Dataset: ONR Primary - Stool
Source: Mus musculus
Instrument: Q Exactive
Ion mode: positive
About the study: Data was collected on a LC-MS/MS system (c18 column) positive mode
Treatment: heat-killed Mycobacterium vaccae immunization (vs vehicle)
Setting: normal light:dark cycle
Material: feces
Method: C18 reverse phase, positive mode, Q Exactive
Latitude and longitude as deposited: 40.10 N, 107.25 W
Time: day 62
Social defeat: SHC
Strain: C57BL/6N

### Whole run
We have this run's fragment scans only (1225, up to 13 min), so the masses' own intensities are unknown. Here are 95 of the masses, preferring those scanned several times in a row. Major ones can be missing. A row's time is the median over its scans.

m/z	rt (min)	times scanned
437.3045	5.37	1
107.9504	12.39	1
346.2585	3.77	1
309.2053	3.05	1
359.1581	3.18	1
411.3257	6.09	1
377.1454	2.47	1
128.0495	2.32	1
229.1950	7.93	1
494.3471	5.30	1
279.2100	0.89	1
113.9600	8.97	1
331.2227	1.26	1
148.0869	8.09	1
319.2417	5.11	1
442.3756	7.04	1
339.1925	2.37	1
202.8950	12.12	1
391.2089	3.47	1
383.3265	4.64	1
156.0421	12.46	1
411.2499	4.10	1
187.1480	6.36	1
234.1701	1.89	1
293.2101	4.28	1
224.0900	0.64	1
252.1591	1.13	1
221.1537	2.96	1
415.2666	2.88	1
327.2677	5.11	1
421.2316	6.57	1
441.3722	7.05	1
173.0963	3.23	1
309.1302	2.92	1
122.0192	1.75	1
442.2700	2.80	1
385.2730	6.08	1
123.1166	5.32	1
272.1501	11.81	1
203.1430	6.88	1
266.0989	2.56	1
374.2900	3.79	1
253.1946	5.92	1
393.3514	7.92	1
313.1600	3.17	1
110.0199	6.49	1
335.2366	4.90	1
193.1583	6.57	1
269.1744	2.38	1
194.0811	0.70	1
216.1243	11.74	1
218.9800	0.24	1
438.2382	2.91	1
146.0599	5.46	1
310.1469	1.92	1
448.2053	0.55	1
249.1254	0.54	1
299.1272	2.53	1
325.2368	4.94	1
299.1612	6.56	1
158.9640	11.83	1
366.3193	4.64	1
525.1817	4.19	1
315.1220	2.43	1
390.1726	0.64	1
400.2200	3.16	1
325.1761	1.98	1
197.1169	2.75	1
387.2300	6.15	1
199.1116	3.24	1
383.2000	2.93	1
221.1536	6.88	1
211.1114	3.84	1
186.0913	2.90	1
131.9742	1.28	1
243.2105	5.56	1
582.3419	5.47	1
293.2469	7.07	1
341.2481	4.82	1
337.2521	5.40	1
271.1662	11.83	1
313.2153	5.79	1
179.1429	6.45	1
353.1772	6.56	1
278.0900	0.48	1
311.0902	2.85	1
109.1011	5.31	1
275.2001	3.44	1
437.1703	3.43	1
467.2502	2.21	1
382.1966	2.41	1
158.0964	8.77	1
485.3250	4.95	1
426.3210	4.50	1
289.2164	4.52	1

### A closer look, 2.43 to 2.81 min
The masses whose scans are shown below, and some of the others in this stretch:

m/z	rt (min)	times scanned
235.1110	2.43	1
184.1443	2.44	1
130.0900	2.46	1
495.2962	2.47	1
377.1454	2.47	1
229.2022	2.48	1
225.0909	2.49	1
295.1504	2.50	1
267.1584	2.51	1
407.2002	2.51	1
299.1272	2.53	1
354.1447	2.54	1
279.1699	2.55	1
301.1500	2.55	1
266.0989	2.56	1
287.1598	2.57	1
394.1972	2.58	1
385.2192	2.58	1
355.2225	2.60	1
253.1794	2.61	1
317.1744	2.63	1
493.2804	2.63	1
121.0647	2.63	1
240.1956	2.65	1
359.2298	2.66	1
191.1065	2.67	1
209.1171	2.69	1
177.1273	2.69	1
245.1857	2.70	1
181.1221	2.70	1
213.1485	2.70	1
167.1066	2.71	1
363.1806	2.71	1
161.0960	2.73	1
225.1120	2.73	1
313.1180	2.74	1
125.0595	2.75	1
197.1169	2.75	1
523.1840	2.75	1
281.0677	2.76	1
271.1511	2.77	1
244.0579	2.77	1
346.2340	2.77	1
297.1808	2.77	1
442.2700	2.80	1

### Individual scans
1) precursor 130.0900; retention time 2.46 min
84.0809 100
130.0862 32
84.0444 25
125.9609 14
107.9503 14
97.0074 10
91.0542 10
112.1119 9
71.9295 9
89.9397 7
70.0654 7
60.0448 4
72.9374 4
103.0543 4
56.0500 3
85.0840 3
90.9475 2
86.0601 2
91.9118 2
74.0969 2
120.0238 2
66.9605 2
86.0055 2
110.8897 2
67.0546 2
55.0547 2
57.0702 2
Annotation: No formula scored well. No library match.

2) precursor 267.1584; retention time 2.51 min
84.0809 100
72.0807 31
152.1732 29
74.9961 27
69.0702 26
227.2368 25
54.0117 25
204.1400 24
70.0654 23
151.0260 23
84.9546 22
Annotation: Ion formula probably C11H24KN4O+. Another ion of the same compound would help confirm this.
Peak assignments:
  69.0702: C5H9+ loss of C6H15KN4O
  70.0654: C4H8N+ loss of C7H16KN3O
  72.0807: C4H10N+ loss of C7H14KN3O
  84.0809: C5H10N+ loss of C6H14KN3O
  151.0260: C5H8KN2O+ loss of C6H16N2

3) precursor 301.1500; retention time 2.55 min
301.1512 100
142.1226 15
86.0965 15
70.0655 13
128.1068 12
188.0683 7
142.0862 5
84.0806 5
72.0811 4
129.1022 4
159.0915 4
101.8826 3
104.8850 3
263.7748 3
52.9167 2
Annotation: Ion formula probably C15H22N2NaO3+.
Peak assignments:
  70.0655: C4H8N+
  72.0811: C4H10N+
  84.0806: C5H10N+
  86.0965: C5H12N+
  128.1068: C7H14NO+ loss of C8H8NNaO2
  129.1022: C6H13N2O+ loss of C9H9NaO2
  142.0862: C7H12NO2+ loss of C8H10NNaO
  142.1226: C8H16NO+ loss of C7H6NNaO2
  159.0915: C10H11N2+ loss of C5H11NaO3
  188.0683: C9H11NNaO2+ loss of C6H11NO
  301.1512: C15H22N2NaO3+ precursor

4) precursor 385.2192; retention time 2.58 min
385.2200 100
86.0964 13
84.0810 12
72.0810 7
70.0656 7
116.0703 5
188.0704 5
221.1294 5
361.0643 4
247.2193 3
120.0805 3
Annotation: Low-mass fragments fit 120.0805 C8H10N+, 116.0703 C5H10NO2+, 86.0964 C5H12N+, 84.0810 C5H10N+, 72.0810 C4H10N+, 70.0656 C4H8N+. No formula scored well. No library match.

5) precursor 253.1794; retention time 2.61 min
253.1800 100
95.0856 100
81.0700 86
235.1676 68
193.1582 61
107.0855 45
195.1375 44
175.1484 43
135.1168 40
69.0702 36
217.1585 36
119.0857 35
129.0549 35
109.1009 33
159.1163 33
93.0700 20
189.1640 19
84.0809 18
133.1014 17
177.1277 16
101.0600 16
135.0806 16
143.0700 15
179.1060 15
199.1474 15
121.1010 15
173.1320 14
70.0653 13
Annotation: Mass differences fit 2 H2O to 217.1585, 3 H2O to 199.1474, C2H4O2 to 193.1582, CH2O2 + H2O to 189.1640. Low-mass fragments fit 135.1168 C10H15+, 135.0806 C9H11O+, 133.1014 C10H13+, 129.0549 C6H9O3+, 121.1010 C9H13+, 119.0857 C9H11+, 109.1009 C8H13+, 107.0855 C8H11+, 101.0600 C5H9O2+, 95.0856 C7H11+, 93.0700 C7H9+, 81.0700 C6H9+, 69.0702 C5H9+. No formula scored well. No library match.

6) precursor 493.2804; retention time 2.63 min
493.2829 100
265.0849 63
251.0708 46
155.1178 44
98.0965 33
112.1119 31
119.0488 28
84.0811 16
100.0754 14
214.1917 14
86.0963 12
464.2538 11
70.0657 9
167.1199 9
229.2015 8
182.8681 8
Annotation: Tentatively O=C1C2c3cc(ccc3OC2c2ccc(O)cc2)C2CC(O)=NCCCN1CCCCNCCCN2 or a related isomer (C28H36N4O4, [M+H]+).
Peak assignments:
  70.0657: C4H8N+
  84.0811: C5H10N+
  86.0963: C5H12N+
  98.0965: C6H12N+
  100.0754: C5H10NO+
  112.1119: C7H14N+
  119.0488: C8H7O+
  155.1178: C8H15N2O+
  214.1917: C11H24N3O+
  229.2015: C11H25N4O+
  251.0708: C16H11O3+
  464.2538: C27H34N3O4+ loss of CH3N
  493.2829: C28H37N4O4+ precursor
Candidates for C28H36N4O4 [M+H]+, with the chance of each:
  O=C1C2c3cc(ccc3OC2c2ccc(O)cc2)C2CC(O)=NCCCN1CCCCNCCCN2, p=0.35
  O=C1CC2NCCCNCCCCN(CCCN1)C(=O)C=Cc1ccc(O)c(c1)Oc1ccc2cc1, p=0.12
  O=C1CC2NCCCNCCCCN(CCCN1)C(=O)C1c3c(cccc32)OC1c1ccc(O)cc1, p=0.11
  O=C1CC2NCCCCNCCCN(CCCN1)C(=O)C1c3cc2ccc3OC1c1ccc(O)cc1, p=0.06
  not listed, p=0.36

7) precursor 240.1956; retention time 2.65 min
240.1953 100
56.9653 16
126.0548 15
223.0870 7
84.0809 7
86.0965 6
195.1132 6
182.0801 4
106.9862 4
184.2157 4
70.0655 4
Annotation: Ion formula probably C14H26NO2+. A better scan would help confirm this.

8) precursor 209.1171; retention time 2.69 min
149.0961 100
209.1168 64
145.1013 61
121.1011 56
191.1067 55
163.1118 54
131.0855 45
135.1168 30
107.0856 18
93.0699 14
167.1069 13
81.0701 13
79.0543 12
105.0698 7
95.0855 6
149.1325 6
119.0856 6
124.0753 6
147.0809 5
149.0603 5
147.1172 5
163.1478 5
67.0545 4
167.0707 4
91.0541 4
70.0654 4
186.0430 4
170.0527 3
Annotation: Tentatively 12-hydroxyjasmonic acid, O=C(O)CC1CCC(=O)C1CC=CCCO or a related isomer (C12H18O4, [M+H-H2O]+).
Peak assignments:
  67.0545: C5H7+ loss of C7H10O3
  79.0543: C6H7+ loss of C6H10O3
  81.0701: C6H9+ loss of C6H8O3
  91.0541: C7H7+ loss of C5H10O3
  93.0699: C7H9+ loss of C5H8O3
  95.0855: C7H11+ loss of C5H6O3
  105.0698: C8H9+ loss of C4H8O3
  107.0856: C8H11+ loss of C4H6O3
  119.0856: C9H11+ loss of C3H6O3
  121.1011: C9H13+ loss of C3H4O3
  131.0855: C10H11+ loss of C2H6O3
  135.1168: C10H15+ loss of C2H2O3
  145.1013: C11H13+ loss of CH2O2 + H2O
  147.0809: C10H11O+ loss of C2H6O2
  147.1172: C11H15+ loss of CH2O3
  149.0603: C9H9O2+ loss of C3H8O
  149.0961: C10H13O+ loss of C2H4O2
  163.1118: C11H15O+ loss of CH2O2
  167.0707: C9H11O3+ loss of C3H6
  167.1069: C10H15O2+ loss of C2H2O
  191.1067: C12H15O2+ loss of H2O
  209.1168: C12H17O3+ precursor
Candidates for C12H18O4 [M+H-H2O]+, with the chance of each:
  12-hydroxyjasmonic acid, O=C(O)CC1CCC(=O)C1CC=CCCO, p=0.22
  4'-hydroxyjasmonic acid, CC(O)C=CCC1C(=O)CCC1CC(=O)O, p=0.06
  not listed, p=0.72

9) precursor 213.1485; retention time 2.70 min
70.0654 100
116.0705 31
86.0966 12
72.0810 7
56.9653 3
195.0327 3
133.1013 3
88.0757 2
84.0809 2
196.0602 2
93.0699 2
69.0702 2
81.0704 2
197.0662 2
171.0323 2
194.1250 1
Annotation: No formula scored well. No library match.

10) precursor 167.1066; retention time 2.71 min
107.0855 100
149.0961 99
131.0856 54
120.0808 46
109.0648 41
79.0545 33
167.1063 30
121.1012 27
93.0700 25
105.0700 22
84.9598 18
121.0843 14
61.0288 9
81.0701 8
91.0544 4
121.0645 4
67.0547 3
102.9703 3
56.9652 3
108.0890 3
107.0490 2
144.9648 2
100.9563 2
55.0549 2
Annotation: Mass differences fit H2O to 149.0961, 2 H2O to 131.0856, CH2O2 to 121.1012, C2H4O2 to 107.0855. Tentative formulas, best first: C10H15O2+, score 0.93. If C10H15O2+: peaks explained: 149.0961 C10H13O+, 131.0856 C10H11+, 121.1012 C9H13+, 109.0648 C7H9O+, 107.0855 C8H11+, 105.0700 C8H9+, 93.0700 C7H9+, 91.0544 C7H7+, 81.0701 C6H9+, 79.0545 C6H7+, 61.0288 C2H5O2+. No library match.

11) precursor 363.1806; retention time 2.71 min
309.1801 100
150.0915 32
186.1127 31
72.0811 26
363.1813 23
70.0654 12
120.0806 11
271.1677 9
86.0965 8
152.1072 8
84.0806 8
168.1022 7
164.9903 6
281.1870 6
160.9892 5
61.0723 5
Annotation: Low-mass fragments fit 152.1072 C9H14NO+, 150.0915 C9H12NO+, 120.0806 C8H10N+, 86.0965 C5H12N+, 84.0806 C5H10N+, 72.0811 C4H10N+, 70.0654 C4H8N+. No formula scored well. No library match.

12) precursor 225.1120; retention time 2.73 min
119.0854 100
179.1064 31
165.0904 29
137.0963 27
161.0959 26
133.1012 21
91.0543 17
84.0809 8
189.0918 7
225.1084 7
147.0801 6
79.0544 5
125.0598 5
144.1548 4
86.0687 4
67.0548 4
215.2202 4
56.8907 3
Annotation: Likely formula C12H16O4 ([M+H]+, ion C12H17O4+).
Peak assignments:
  79.0544: C6H7+ loss of C6H10O4
  91.0543: C7H7+ loss of C5H10O4
  119.0854: C9H11+ loss of C3H6O4
  125.0598: C7H9O2+ loss of C5H8O2
  133.1012: C10H13+ loss of C2H4O4
  137.0963: C9H13O+ loss of C3H4O3
  147.0801: C10H11O+ loss of C2H6O3
  161.0959: C11H13O+ loss of CH2O2 + H2O
  165.0904: C10H13O2+ loss of C2H4O2
  179.1064: C11H15O2+ loss of CH2O2
  189.0918: C12H13O2+ loss of 2 H2O

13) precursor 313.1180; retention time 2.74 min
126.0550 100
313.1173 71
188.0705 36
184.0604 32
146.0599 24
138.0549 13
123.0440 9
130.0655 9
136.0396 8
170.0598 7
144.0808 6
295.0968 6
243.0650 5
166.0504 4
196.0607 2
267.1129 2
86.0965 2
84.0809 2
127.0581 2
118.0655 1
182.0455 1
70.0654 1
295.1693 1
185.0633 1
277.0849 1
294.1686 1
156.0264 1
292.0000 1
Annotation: [M+H]+ of C17H16N2O4; best candidate, uncertain: Calipyridone C, Cc1cc(O)cc(=O)n1C(Cc1c[nH]c2ccccc12)C(=O)O.
Peak assignments:
  123.0440: C7H7O2+ loss of C10H10N2O2
  126.0550: C6H8NO2+ loss of C11H9NO2
  130.0655: C9H8N+ loss of C8H9NO4
  136.0396: C7H6NO2+ loss of C10H11NO2
  138.0549: C7H8NO2+ loss of C10H9NO2
  144.0808: C10H10N+ loss of C7H7NO4
  146.0599: C9H8NO+ loss of C8H9NO3
  170.0598: C11H8NO+ loss of C6H9NO3
  184.0604: C8H10NO4+ loss of C9H7N
  188.0705: C11H10NO2+ loss of C6H7NO2
  243.0650: C14H11O4+ loss of C3H6N2
  313.1173: C17H17N2O4+ precursor
Candidates for C17H16N2O4 [M+H]+, with the chance of each:
  Calipyridone C, Cc1cc(O)cc(=O)n1C(Cc1c[nH]c2ccccc12)C(=O)O, p=0.51
  2-(2,6-dihydroxyanilino)-3-(1H-indol-3-yl)propanoic acid, O=C(O)C(Cc1c[nH]c2ccccc12)Nc1c(O)cccc1O, p=0.03
  not listed, p=0.46

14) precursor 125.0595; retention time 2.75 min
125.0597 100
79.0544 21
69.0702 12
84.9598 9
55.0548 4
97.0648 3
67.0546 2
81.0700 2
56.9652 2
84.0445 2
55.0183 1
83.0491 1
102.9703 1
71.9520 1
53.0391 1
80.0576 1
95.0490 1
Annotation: Likely formula C7H8O2 ([M+H]+, ion C7H9O2+). A better scan would help confirm this.
Peak assignments:
  55.0183: C3H3O+ loss of C4H6O
  55.0548: C4H7+ loss of C3H2O2
  67.0546: C5H7+ loss of C2H2O2
  69.0702: C5H9+ loss of C2O2
  79.0544: C6H7+ loss of CH2O2
  81.0700: C6H9+ loss of CO2
  83.0491: C5H7O+ loss of C2H2O
  97.0648: C6H9O+ loss of CO
  125.0597: C7H9O2+ precursor
Candidates for C7H8O2 [M+H]+, with the chance of each:
  Salicyl alcohol, OCc1ccccc1O, p=0.06
  Gastrodigenin, OCc1ccc(O)cc1, p=0.04
  not listed, p=0.90

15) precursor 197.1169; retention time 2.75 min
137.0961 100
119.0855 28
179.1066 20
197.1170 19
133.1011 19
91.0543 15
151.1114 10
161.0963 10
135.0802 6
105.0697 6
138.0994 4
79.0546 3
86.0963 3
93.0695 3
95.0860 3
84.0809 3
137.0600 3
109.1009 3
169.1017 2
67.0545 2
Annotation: Ion formula C11H17O3+; adduct and structure open.
Peak assignments:
  91.0543: C7H7+ loss of C4H10O3
  105.0697: C8H9+ loss of C3H8O3
  119.0855: C9H11+ loss of C2H6O3
  133.1011: C10H13+ loss of CH2O2 + H2O
  135.0802: C9H11O+ loss of C2H6O2
  137.0961: C9H13O+ loss of C2H4O2
  151.1114: C10H15O+ loss of CH2O2
  161.0963: C11H13O+ loss of 2 H2O
  179.1066: C11H15O2+ loss of H2O
  197.1170: C11H17O3+ precursor

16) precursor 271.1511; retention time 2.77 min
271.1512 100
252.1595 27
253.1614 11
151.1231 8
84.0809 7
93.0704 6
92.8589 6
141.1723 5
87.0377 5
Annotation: Low-mass fragments fit 151.1231 C9H15N2+, 93.0704 C7H9+, 84.0809 C5H10N+. No formula scored well. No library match.

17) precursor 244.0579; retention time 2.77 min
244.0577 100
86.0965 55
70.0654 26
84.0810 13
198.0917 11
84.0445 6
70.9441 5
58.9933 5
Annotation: Ion formula C11H11NNaO4+; adduct and structure open. Another ion of the same compound would help confirm this.

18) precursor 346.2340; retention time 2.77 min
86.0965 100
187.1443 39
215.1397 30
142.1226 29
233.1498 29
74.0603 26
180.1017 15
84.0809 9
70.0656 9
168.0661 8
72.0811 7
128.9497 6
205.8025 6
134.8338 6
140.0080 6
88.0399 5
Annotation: Likely formula C16H31N3O5 ([M+H]+, ion C16H32N3O5+). Likely class: Polypeptides.
Peak assignments:
  70.0656: C4H8N+
  72.0811: C4H10N+
  74.0603: C3H8NO+
  84.0809: C5H10N+
  86.0965: C5H12N+
  88.0399: C3H6NO2+
  142.1226: C8H16NO+
  168.0661: C8H10NO3+
  180.1017: C10H14NO2+
  187.1443: C9H19N2O2+ loss of C7H13NO3
  215.1397: C10H19N2O3+ loss of C6H13NO2
  233.1498: C10H21N2O4+ loss of C6H11NO
Candidates for C16H31N3O5 [M+H]+, with the chance of each:
  Thr-Ile-Ile, CCC(C)C(NC(=O)C(NC(=O)C(N)C(C)O)C(C)CC)C(=O)O, p=0.13
  Thr-Ile-Leu, CCC(C)C(NC(=O)C(N)C(C)O)C(=O)NC(CC(C)C)C(=O)O, p=0.07
  Thr-Leu-Ile, CCC(C)C(NC(=O)C(CC(C)C)NC(=O)C(N)C(C)O)C(=O)O, p=0.05
  not listed, p=0.75

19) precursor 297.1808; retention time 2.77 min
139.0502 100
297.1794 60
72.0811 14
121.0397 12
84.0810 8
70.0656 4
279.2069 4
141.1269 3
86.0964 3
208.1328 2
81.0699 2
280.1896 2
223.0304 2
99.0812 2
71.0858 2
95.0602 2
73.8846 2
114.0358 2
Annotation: Ion formula probably C15H25N2O4+. Another ion of the same compound would help confirm this.
Peak assignments:
  72.0811: C4H10N+
  84.0810: C5H10N+
  121.0397: C6H5N2O+ loss of C9H20O3
  139.0502: C6H7N2O2+ loss of C9H18O2
  297.1794: C15H25N2O4+ precursor

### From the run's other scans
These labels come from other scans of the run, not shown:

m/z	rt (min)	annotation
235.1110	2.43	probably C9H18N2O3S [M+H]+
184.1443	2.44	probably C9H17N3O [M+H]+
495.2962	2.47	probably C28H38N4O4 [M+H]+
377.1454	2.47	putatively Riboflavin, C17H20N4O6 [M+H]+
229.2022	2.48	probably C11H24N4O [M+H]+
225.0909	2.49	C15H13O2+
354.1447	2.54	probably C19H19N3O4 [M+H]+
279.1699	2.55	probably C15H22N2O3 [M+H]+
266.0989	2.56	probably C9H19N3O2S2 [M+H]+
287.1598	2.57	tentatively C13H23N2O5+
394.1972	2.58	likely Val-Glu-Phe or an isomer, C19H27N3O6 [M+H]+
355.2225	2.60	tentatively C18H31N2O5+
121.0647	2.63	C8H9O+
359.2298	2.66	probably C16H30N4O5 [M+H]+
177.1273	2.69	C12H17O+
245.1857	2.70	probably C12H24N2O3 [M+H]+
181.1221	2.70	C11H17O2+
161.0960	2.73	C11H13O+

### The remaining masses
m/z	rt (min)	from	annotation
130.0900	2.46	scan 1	unassigned
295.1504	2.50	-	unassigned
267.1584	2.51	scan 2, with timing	probably [M+K]+ of the molecule that gives 229.2022 (C11H24N4O)
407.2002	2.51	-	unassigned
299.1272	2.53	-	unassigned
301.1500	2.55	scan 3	tentatively C15H22N2NaO3+
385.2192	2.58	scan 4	unassigned
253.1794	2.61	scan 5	unassigned
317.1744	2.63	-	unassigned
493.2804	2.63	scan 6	tentatively O=C1C2c3cc(ccc3OC2c2ccc(O)cc2)C2CC(O)=NCCCN1CCCCNCCCN2 or an isomer, C28H36N4O4 [M+H]+
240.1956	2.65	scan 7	tentatively C14H26NO2+
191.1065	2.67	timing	probably [M+H-2H2O]+ of the molecule that gives 209.1171 (tentatively 12-hydroxyjasmonic acid or an isomer)
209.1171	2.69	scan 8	tentatively 12-hydroxyjasmonic acid or an isomer, C12H18O4 [M+H-H2O]+
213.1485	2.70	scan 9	unassigned
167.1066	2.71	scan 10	unassigned
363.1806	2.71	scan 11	unassigned
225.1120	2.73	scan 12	probably C12H16O4 [M+H]+
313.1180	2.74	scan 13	tentatively Calipyridone C, C17H16N2O4 [M+H]+
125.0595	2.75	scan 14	probably C7H8O2 [M+H]+
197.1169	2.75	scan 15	C11H17O3+
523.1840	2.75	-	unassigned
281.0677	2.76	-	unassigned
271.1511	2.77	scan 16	unassigned
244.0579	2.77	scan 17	probably C11H11NNaO4+
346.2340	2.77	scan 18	probably C16H31N3O5 [M+H]+
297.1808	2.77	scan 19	tentatively C15H25N2O4+
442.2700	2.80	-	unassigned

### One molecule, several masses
- At 2.48 min, 2 masses probably come from one molecule, C11H24N4O: 229.2022 [M+H]+ and 267.1584 [M+K]+.
- At 2.69 min, 2 masses probably come from one molecule, tentatively 12-hydroxyjasmonic acid or an isomer (C12H18O4): 209.1171 [M+H-H2O]+ and 191.1065 [M+H-2H2O]+.